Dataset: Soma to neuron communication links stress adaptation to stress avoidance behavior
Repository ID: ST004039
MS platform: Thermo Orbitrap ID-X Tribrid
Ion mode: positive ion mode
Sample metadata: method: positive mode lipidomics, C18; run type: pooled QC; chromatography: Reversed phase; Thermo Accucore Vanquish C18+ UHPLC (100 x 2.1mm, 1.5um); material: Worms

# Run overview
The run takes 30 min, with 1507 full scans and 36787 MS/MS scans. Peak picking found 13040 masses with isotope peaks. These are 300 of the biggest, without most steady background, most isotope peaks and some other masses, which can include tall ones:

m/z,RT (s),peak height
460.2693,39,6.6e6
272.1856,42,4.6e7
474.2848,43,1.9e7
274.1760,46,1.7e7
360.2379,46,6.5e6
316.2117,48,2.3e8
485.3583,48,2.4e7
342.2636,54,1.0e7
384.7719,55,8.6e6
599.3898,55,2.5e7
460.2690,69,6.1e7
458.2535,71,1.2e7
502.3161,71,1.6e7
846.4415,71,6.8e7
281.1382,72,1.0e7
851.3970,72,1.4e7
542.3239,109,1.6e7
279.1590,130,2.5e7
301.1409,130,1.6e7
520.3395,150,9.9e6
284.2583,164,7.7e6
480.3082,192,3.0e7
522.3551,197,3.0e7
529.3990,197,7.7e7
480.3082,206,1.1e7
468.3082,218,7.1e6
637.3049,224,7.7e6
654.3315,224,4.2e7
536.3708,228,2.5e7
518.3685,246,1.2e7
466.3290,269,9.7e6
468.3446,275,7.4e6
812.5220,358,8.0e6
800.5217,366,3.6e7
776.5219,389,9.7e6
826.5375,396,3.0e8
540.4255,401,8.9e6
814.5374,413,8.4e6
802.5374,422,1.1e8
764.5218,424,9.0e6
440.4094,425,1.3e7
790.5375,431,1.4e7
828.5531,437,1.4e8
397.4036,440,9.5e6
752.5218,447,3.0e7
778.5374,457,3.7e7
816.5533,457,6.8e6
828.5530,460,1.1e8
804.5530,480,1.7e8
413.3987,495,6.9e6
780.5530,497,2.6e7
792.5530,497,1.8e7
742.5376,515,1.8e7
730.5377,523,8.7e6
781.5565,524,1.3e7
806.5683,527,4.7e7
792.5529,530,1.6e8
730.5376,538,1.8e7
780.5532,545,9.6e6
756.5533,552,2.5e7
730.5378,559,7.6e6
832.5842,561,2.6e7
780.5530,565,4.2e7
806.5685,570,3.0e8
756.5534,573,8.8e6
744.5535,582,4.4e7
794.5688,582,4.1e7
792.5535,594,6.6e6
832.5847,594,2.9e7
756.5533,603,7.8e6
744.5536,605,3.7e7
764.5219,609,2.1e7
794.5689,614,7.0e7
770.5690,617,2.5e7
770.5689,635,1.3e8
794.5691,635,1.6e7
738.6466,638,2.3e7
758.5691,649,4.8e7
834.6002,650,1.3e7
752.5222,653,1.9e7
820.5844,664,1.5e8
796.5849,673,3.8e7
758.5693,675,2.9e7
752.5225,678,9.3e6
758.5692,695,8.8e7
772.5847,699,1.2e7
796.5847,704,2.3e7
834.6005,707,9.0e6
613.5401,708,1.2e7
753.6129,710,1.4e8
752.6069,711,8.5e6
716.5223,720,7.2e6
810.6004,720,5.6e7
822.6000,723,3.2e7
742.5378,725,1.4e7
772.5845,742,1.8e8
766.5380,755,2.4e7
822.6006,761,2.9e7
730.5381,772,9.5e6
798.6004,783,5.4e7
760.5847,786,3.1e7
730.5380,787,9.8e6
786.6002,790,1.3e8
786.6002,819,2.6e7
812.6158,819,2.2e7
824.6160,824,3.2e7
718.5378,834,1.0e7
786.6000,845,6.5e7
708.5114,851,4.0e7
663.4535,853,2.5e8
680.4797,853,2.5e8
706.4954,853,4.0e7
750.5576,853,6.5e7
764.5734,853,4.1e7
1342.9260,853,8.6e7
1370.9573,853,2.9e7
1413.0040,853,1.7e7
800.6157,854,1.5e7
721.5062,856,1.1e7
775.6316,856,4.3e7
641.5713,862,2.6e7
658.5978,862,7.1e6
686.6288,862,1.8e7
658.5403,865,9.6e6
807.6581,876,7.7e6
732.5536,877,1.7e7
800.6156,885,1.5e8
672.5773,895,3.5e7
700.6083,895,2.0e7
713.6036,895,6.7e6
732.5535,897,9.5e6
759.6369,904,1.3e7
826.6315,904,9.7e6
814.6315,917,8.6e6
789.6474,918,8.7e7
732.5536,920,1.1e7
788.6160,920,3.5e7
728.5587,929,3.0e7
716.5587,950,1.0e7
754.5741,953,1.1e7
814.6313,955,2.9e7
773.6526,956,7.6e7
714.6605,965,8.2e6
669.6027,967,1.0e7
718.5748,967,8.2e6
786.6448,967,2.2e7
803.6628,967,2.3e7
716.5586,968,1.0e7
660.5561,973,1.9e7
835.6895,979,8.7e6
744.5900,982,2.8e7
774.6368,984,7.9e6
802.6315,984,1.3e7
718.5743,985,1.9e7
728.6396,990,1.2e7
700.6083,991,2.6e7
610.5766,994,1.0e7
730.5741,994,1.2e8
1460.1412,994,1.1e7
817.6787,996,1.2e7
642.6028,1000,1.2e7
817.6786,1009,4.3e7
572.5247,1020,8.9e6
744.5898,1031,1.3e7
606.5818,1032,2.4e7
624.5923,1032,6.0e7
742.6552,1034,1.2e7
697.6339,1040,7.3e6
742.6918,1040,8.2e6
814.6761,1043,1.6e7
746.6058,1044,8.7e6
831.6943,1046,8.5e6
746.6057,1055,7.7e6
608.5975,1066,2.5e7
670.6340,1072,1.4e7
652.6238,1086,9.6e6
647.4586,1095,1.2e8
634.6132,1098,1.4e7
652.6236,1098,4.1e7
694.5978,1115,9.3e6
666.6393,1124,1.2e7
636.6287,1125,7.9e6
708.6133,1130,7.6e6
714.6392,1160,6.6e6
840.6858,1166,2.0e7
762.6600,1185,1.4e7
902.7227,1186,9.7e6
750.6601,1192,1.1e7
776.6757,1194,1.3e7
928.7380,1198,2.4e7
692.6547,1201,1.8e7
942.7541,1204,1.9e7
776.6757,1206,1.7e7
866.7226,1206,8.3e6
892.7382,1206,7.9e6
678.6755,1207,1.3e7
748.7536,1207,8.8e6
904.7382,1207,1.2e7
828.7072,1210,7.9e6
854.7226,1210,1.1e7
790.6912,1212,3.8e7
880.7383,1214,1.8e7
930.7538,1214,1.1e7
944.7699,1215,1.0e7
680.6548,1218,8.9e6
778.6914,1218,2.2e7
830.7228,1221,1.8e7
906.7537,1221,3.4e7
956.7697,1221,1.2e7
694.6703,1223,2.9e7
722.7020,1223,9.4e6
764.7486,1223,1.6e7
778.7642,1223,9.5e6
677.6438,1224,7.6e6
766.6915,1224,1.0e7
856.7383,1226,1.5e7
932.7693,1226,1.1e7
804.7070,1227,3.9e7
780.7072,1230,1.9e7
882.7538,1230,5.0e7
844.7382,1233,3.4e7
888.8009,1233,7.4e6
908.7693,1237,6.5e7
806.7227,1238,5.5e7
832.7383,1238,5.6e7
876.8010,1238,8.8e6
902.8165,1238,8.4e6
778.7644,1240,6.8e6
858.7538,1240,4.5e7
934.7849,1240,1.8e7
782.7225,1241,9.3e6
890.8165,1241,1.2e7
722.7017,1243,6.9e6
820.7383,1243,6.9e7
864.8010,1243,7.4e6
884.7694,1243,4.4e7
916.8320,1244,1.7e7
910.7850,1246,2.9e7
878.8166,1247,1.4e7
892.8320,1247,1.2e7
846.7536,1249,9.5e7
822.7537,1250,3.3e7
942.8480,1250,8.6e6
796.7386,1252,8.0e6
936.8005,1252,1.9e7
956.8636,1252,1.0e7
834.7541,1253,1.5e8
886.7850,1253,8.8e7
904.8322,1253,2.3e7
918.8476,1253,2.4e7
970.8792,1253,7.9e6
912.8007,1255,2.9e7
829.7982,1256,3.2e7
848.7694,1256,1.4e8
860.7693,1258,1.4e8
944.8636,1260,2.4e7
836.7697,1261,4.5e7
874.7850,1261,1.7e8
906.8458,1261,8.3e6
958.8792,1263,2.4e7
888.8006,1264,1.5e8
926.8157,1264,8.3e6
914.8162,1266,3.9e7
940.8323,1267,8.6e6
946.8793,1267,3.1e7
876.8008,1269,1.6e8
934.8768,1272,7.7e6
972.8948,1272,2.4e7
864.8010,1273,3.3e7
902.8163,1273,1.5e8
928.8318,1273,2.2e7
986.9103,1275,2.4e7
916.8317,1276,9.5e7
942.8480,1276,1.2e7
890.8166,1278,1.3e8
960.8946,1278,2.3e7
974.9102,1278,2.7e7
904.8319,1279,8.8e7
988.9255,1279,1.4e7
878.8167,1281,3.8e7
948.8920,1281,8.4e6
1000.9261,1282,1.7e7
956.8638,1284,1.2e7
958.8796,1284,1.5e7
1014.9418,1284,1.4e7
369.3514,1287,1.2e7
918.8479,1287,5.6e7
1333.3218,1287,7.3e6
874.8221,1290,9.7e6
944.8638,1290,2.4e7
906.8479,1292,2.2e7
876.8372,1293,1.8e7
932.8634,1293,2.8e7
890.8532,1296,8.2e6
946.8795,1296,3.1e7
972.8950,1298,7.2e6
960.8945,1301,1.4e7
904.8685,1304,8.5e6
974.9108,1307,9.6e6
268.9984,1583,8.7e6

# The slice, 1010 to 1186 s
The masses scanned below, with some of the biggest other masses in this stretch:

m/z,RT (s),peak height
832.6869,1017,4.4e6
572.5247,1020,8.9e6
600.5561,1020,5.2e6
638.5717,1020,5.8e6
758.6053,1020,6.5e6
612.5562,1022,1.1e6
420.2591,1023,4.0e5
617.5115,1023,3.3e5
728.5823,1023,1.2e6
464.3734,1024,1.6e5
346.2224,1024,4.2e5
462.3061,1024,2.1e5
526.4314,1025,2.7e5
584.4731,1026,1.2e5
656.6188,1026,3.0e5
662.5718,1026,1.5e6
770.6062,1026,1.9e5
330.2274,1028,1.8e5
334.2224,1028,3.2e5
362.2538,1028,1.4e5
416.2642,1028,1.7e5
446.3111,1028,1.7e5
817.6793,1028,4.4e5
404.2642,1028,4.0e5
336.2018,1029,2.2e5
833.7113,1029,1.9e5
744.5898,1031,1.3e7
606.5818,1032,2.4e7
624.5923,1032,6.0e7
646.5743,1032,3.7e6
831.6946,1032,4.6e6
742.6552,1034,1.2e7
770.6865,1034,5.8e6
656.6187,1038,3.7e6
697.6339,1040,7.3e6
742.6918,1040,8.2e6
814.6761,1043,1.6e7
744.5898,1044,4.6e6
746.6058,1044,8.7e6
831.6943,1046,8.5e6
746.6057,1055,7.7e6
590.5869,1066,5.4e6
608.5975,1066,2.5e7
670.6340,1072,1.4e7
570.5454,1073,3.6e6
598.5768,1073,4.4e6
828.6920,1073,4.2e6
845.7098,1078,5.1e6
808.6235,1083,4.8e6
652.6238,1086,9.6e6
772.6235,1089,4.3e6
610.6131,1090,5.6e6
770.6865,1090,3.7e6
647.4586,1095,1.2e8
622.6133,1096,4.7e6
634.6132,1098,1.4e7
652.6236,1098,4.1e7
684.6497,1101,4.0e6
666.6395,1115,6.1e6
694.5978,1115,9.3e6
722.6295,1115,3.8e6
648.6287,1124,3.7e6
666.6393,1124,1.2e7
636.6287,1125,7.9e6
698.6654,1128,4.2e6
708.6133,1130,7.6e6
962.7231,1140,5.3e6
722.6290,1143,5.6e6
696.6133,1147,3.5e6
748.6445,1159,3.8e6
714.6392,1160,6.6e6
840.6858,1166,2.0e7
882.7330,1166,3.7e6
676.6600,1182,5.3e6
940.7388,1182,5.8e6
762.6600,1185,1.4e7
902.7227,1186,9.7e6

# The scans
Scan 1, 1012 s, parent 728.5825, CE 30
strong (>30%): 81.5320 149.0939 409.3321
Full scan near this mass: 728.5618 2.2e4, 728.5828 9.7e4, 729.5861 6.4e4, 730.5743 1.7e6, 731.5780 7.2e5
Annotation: The ion is C45H78NO6+. A better scan would help confirm this. Much of the strong signal is not assigned to this ion.

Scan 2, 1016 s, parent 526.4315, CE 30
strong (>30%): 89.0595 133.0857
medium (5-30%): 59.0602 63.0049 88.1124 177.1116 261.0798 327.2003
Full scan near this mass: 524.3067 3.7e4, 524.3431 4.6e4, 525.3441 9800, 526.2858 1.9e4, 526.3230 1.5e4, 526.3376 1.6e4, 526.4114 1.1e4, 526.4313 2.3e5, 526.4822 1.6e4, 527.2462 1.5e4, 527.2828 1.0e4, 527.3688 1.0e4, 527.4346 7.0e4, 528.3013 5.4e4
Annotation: Likely formula C27H56O8 ([M+NH4]+, ion C27H60NO8+). (p = 0.96). Class: Organooxygen compounds.
Candidates for C27H56O8 [M+NH4]+, with the chance of each: CCCCCCCCCCCCCOCCOCCOCCOCCOCCOCCOCCO: 0.19; CCCCCCCCCCCC(C)OCCOCCOCCOCCOCCOCCOCCO (in silico): 0.10; something else: 0.71
Peak formulas, by exact mass: m/z 327.2003 C14H31O8+

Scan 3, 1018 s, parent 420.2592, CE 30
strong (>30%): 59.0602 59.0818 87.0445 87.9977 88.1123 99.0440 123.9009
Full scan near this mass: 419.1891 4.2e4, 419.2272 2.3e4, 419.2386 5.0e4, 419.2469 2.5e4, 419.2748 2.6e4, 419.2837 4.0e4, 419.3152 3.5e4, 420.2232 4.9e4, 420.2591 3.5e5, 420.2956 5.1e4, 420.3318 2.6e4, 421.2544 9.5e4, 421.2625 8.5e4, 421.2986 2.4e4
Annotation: Tentative composition C20H38NO8+. A better scan would help confirm this. Much of the strong signal is not assigned to this ion.

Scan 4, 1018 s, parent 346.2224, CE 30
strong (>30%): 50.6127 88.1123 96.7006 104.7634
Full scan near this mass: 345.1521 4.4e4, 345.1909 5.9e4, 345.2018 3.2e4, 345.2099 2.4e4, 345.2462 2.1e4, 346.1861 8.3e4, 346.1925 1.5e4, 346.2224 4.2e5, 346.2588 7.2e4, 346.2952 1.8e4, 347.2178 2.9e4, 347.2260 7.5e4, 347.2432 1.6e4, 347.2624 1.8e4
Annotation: The ion is C17H32NO6+. A better scan would help confirm this. Much of the strong signal is not assigned to this ion.

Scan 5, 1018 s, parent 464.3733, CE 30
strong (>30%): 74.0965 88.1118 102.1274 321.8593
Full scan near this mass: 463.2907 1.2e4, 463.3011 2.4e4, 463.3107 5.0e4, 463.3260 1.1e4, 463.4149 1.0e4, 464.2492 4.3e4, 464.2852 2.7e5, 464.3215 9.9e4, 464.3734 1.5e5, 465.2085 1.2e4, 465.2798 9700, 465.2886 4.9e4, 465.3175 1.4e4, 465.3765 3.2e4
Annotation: The ion is C28H50NO4+. (p = 0.91).
Peak formulas, by exact mass: m/z 74.0965 C4H12N+; m/z 88.1118 C5H14N+; m/z 102.1274 C6H16N+

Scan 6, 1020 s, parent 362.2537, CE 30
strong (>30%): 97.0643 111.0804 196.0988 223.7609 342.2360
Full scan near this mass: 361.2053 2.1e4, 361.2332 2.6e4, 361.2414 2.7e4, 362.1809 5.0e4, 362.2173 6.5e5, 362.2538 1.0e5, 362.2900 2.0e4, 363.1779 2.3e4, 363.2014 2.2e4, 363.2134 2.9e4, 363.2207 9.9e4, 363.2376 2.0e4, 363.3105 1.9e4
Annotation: Tentative composition C18H36NO6+. A better scan would help confirm this. The spectrum may be mixed.

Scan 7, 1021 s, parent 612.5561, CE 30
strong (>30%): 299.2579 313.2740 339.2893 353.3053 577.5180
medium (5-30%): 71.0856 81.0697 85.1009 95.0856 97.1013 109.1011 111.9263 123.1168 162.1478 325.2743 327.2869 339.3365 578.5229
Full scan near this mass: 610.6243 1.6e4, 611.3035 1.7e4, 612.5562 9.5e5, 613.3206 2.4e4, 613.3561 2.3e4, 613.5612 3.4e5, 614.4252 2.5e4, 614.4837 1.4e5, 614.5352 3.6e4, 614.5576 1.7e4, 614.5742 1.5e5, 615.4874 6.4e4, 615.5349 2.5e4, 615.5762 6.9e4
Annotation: Lipid: DG 34:1 (C37H70O5, [M+NH4]+).
Peak formulas, by exact mass: m/z 71.0856 C5H11+; m/z 81.0697 C6H9+; m/z 85.1009 C6H13+; m/z 95.0856 C7H11+; m/z 97.1013 C7H13+; m/z 109.1011 C8H13+; m/z 123.1168 C9H15+; m/z 162.1478 C8H20NO2+; m/z 299.2579 C18H35O3+; m/z 313.2740 C19H37O3+; m/z 339.2893 C21H39O3+; m/z 353.3053 C22H41O3+; m/z 577.5180 C37H69O4+ (H2O + NH3 lost)

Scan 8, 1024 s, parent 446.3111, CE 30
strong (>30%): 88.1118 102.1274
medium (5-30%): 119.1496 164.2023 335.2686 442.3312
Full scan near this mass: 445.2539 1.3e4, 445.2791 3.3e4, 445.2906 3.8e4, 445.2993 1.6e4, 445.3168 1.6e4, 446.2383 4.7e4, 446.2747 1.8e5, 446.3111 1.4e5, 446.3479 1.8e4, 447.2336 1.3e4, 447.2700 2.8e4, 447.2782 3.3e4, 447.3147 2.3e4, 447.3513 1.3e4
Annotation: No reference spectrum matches. No formula scored well. Small ions: 102.1274 C6H16N+, 88.1118 C5H14N+. The spectrum may be mixed.

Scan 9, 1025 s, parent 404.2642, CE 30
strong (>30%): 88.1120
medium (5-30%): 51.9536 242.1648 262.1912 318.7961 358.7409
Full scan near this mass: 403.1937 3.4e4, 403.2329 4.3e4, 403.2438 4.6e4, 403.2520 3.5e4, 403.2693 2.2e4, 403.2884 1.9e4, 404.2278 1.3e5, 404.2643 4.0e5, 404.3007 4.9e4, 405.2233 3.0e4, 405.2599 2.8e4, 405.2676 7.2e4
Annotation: Tentative composition C20H38NO7+. A better scan would help confirm this.

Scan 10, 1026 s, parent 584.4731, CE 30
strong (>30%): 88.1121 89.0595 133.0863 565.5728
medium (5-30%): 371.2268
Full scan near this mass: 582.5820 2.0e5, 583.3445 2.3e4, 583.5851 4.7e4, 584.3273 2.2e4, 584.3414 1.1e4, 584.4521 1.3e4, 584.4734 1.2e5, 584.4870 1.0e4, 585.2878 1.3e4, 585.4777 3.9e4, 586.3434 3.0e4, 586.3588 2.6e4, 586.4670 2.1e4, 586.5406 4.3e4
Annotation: Tentative composition C30H66NO9+. (p = 0.72).
Peak formulas, by exact mass: m/z 89.0595 C4H9O2+; m/z 133.0863 C6H13O3+; m/z 371.2268 C16H35O9+

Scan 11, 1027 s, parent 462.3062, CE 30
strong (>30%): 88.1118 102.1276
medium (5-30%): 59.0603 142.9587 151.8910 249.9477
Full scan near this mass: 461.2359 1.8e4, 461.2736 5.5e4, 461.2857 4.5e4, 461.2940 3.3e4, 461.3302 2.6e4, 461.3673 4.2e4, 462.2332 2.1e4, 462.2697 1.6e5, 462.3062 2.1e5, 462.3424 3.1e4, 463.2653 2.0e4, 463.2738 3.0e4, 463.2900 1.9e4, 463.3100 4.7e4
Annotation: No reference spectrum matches. No formula scored well. Small ions: 102.1276 C6H16N+, 88.1118 C5H14N+, 59.0603 C2H7N2+. The spectrum may be mixed.

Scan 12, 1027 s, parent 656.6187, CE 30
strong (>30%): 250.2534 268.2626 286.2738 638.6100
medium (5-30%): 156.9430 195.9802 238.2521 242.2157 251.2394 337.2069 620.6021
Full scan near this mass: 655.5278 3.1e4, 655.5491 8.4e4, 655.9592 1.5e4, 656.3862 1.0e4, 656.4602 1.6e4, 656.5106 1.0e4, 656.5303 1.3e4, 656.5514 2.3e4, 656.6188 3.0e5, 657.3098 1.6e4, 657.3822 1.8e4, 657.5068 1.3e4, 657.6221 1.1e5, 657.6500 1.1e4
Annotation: The ion is C40H82NO5+. (p = 1.00). Class: Sphingolipids.
Peak formulas, by exact mass: m/z 238.2521 C16H32N+; m/z 250.2534 C17H32N+; m/z 268.2626 C17H34NO+; m/z 286.2738 C17H36NO2+

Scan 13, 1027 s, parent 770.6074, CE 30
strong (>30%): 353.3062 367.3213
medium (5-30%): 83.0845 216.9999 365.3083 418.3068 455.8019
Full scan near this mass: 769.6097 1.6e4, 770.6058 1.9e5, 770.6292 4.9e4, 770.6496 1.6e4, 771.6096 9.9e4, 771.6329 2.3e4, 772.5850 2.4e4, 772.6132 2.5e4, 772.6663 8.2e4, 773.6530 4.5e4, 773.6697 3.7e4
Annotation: Tentative composition C44H85NO7P+.
Peak formulas, by exact mass: m/z 83.0845 C6H11+; m/z 353.3062 C25H39N+•; m/z 418.3068 C22H45NO4P+

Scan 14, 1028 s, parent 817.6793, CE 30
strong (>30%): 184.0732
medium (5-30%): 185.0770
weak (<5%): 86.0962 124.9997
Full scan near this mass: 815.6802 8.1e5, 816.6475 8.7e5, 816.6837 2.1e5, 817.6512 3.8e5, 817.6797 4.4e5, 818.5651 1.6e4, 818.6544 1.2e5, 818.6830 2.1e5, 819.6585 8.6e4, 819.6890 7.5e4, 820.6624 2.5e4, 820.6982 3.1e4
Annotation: Likely formula C46H90NO7P ([M+NH4]+, ion C46H94N2O7P+). A better scan would help confirm this. (p = 0.70).
Peak formulas, by exact mass: m/z 184.0732 C5H15NO4P+

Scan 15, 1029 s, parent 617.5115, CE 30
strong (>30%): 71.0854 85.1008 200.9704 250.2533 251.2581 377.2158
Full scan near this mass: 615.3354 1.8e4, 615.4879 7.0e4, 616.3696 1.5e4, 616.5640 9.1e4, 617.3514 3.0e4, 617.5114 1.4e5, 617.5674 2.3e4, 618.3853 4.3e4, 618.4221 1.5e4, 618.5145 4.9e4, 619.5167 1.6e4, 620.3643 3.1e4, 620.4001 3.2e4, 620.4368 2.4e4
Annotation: Appears at about the same time as scan 7, and the two masses fit one molecule, C37H70O5, as [M+NH4]+ there and [M+Na]+ here. So this ion is probably C37H70NaO5+.

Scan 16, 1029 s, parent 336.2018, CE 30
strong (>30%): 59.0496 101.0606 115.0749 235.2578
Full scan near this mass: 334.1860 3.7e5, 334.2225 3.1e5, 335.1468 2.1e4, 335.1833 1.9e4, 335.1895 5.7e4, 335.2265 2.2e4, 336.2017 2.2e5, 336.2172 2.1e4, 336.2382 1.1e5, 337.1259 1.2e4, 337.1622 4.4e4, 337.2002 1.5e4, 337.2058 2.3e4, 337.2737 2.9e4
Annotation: Tentative composition C15H30NO7+. Another ion of the same compound would help confirm this.

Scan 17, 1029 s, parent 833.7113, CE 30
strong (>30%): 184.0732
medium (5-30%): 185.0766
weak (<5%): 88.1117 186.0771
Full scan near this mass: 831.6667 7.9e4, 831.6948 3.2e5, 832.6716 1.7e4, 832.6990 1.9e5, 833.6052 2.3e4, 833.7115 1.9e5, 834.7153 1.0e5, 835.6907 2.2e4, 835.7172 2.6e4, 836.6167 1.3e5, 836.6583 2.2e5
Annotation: Likely formula C47H97N2O7P ([M+H]+, ion C47H98N2O7P+). A better scan would help confirm this. (p = 0.83).
Peak formulas, by exact mass: m/z 184.0732 C5H15NO4P+

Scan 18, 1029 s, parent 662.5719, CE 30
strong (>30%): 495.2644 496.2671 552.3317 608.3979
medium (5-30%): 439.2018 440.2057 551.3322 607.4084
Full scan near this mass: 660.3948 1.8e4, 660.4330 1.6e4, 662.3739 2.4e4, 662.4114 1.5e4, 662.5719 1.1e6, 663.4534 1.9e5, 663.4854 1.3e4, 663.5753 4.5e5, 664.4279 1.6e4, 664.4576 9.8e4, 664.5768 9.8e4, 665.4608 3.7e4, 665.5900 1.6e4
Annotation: The ion is C41H76NO5+. A better scan would help confirm this. Much of the strong signal is not assigned to this ion.

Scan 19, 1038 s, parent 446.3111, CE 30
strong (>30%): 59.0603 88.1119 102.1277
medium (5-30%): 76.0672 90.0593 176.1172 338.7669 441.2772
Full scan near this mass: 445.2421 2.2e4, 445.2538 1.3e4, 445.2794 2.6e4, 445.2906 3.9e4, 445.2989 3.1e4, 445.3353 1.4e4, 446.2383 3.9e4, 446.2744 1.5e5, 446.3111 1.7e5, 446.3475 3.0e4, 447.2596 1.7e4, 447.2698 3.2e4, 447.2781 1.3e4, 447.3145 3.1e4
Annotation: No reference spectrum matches. No formula scored well. Small ions: 102.1277 C6H16N+, 88.1119 C5H14N+, 59.0603 C2H7N2+. The spectrum may be mixed.

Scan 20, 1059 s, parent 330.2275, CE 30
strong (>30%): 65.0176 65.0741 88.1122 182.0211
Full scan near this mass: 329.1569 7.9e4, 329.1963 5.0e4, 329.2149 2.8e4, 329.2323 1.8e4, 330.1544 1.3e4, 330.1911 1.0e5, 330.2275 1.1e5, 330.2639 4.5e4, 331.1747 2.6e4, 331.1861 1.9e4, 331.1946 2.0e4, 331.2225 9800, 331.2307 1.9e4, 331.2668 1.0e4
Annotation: Tentative composition C17H32NO5+. Much of the strong signal is not assigned to this ion. The spectrum may be mixed.

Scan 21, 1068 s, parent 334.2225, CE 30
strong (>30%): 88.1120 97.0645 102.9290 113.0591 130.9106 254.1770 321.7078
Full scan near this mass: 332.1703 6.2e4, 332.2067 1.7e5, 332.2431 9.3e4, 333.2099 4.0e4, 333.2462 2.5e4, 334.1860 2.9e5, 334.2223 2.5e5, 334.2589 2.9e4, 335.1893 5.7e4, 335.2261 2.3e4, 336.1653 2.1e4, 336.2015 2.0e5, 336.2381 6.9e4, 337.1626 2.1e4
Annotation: The ion is C16H32NO6+. A better scan would help confirm this. (p = 0.91) The spectrum may be mixed.
Peak formulas, by exact mass: m/z 88.1120 C5H14N+; m/z 97.0645 C6H9O+; m/z 113.0591 C6H9O2+

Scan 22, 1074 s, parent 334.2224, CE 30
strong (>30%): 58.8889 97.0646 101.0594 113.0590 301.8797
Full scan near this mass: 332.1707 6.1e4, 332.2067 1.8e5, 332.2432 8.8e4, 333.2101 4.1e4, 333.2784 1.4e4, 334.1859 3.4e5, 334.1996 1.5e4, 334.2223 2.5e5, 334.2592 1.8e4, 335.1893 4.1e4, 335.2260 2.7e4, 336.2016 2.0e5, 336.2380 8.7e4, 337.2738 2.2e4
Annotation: The ion is C16H32NO6+. A better scan would help confirm this. (p = 0.91) The spectrum may be mixed.
Peak formulas, by exact mass: m/z 97.0646 C6H9O+; m/z 101.0594 C5H9O2+; m/z 113.0590 C6H9O2+

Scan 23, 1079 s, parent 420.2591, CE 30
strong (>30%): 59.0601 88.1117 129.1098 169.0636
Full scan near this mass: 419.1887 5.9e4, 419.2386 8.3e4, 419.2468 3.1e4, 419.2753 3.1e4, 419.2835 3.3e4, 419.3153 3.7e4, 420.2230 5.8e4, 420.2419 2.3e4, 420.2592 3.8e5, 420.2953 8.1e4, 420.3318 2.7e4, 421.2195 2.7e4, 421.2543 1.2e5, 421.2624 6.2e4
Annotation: Tentative composition C20H38NO8+. A better scan would help confirm this. (p = 0.88).
Peak formulas, by exact mass: m/z 88.1117 C5H14N+; m/z 169.0636 C12H9O+

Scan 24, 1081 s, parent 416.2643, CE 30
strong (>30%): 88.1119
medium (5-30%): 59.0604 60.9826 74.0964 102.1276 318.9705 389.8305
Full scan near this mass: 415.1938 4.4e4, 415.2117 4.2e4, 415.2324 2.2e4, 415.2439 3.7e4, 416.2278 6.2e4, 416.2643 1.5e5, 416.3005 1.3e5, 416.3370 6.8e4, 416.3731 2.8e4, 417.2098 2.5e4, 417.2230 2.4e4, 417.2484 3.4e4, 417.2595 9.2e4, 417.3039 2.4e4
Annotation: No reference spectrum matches. No formula scored well. Small ions: 102.1276 C6H16N+, 88.1119 C5H14N+, 74.0964 C4H12N+, 59.0604 C2H7N2+. The spectrum may be mixed.

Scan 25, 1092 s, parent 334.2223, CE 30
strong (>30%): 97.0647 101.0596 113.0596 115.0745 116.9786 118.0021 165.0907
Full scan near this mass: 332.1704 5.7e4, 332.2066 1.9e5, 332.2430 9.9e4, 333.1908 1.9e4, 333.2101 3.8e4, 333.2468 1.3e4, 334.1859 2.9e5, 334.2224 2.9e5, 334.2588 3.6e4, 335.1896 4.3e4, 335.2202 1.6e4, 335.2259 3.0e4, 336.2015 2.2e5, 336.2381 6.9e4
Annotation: Tentative composition C16H32NO6+. (p = 0.89) The spectrum may be mixed.
Peak formulas, by exact mass: m/z 97.0647 C6H9O+; m/z 101.0596 C5H9O2+; m/z 113.0596 C6H9O2+; m/z 115.0745 C6H11O2+; m/z 165.0907 C10H13O2+

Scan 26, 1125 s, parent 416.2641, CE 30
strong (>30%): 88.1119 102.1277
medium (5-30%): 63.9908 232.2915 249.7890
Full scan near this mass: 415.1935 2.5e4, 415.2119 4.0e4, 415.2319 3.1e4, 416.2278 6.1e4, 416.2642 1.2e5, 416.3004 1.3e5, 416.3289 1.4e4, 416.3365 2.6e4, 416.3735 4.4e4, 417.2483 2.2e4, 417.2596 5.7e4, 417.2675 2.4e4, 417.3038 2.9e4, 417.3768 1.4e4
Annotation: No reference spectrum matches. No formula scored well. Small ions: 102.1277 C6H16N+, 88.1119 C5H14N+. The spectrum may be mixed.

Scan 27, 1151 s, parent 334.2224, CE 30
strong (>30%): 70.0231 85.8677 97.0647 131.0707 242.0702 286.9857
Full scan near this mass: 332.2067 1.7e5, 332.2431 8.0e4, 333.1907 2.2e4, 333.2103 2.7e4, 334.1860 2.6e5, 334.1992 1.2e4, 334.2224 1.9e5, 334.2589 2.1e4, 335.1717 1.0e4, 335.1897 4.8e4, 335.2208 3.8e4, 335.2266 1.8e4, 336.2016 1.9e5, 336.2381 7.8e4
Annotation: Tentative composition C16H32NO6+. A better scan would help confirm this. Much of the strong signal is not assigned to this ion. The spectrum may be mixed.

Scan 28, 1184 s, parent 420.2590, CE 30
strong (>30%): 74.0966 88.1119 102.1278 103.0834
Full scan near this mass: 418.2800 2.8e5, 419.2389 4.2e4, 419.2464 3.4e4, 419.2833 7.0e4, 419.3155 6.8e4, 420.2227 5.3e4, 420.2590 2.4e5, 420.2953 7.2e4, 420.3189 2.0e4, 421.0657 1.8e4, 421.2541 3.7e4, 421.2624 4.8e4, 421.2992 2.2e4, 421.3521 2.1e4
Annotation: Tentative composition C20H38NO8+. (p = 0.68).
Peak formulas, by exact mass: m/z 74.0966 C4H12N+; m/z 88.1119 C5H14N+; m/z 102.1278 C6H16N+

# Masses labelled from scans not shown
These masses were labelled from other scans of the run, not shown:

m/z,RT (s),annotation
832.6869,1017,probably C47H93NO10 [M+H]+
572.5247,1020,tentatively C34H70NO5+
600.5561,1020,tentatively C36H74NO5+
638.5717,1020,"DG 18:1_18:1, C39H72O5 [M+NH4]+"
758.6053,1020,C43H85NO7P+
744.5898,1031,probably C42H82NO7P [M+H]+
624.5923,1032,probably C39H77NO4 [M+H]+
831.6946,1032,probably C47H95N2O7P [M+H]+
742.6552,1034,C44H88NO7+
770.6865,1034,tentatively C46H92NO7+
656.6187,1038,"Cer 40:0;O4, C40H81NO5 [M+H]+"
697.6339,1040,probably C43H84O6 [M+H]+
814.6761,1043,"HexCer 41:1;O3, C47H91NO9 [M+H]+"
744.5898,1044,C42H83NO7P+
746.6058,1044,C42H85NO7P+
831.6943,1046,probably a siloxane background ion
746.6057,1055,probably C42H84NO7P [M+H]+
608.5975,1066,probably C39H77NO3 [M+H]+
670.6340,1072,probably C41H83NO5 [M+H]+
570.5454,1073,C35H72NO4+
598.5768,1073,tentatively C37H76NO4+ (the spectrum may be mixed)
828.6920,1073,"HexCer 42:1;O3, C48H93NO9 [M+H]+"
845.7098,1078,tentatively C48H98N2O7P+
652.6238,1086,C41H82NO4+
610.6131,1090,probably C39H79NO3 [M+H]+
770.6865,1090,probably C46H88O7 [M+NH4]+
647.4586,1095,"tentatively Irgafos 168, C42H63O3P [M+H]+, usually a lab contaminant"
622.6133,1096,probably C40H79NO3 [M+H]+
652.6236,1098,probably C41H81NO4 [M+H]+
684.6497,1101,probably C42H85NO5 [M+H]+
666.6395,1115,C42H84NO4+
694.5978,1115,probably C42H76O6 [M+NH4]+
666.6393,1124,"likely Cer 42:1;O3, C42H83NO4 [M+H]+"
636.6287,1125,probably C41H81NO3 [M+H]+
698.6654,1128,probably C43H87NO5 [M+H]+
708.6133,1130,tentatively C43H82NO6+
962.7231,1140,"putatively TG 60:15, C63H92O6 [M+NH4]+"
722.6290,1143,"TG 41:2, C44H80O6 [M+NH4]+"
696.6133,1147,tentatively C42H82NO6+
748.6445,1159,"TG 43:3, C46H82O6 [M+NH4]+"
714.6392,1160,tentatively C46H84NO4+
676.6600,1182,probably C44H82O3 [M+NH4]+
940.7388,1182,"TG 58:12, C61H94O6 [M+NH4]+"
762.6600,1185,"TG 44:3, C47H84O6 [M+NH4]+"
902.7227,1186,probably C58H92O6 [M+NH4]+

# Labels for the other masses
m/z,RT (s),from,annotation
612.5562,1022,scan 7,"DG 34:1, C37H70O5 [M+NH4]+"
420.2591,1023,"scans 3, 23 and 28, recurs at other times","tentatively C20H38NO8+ (the spectrum may be mixed) (perhaps background, or a peak's tail)"
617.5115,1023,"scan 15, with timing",probably [M+Na]+ of the molecule that gives 612.5562 (DG 34:1)
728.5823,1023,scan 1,probably C45H78NO6+ (the spectrum may be mixed)
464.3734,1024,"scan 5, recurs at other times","C28H50NO4+ (perhaps background, or a peak's tail)"
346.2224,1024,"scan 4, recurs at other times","probably C17H32NO6+ (the spectrum may be mixed) (perhaps background, or a peak's tail)"
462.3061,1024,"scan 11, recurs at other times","unknown (perhaps background, or a peak's tail)"
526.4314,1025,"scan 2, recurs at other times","probably C27H56O8 [M+NH4]+ (perhaps background, or a peak's tail)"
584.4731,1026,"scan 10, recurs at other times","tentatively C30H66NO9+ (perhaps background, or a peak's tail)"
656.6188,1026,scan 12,C40H82NO5+
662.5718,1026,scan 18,probably C41H76NO5+ (the spectrum may be mixed)
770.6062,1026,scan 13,tentatively C44H85NO7P+
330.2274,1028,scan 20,tentatively C17H32NO5+ (the spectrum may be mixed)
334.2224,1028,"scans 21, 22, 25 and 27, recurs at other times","probably C16H32NO6+ (the spectrum may be mixed) (perhaps background, or a peak's tail)"
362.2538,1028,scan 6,tentatively C18H36NO6+ (the spectrum may be mixed)
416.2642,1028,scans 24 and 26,unknown
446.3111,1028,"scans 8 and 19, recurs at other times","unknown (perhaps background, or a peak's tail)"
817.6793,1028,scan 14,probably C46H90NO7P [M+NH4]+
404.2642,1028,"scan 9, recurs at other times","tentatively C20H38NO7+ (perhaps background, or a peak's tail)"
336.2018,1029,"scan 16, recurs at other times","tentatively C15H30NO7+ (perhaps background, or a peak's tail)"
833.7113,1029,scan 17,probably C47H97N2O7P [M+H]+
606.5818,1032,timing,probably [M+H-H2O]+ of the molecule that gives 624.5923 (C39H77NO4)
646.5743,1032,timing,probably [M+Na]+ of the molecule that gives 624.5923 (C39H77NO4)
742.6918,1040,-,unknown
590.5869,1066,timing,probably [M+H-H2O]+ of the molecule that gives 608.5975 (C39H77NO3)
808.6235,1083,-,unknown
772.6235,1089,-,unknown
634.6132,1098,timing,probably [M+H-H2O]+ of the molecule that gives 652.6236 (C41H81NO4)
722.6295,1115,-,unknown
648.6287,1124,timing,probably [M+H-H2O]+ of the molecule that gives 666.6393 (likely Cer 42:1;O3)
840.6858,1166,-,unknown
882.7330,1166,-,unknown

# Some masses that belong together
- At 1022 s, 2 masses probably come from one molecule, DG 34:1 (C37H70O5): 612.5562 [M+NH4]+ and 617.5115 [M+Na]+.
- At 1032 s, 3 masses probably come from one molecule, C39H77NO4: 624.5923 [M+H]+, 646.5743 [M+Na]+ and 606.5818 [M+H-H2O]+.
- At 1066 s, 2 masses probably come from one molecule, C39H77NO3: 608.5975 [M+H]+ and 590.5869 [M+H-H2O]+.
- At 1098 s, 2 masses probably come from one molecule, C41H81NO4: 652.6236 [M+H]+ and 634.6132 [M+H-H2O]+.
- At 1124 s, 2 masses probably come from one molecule, likely Cer 42:1;O3 (C42H83NO4): 666.6393 [M+H]+ and 648.6287 [M+H-H2O]+.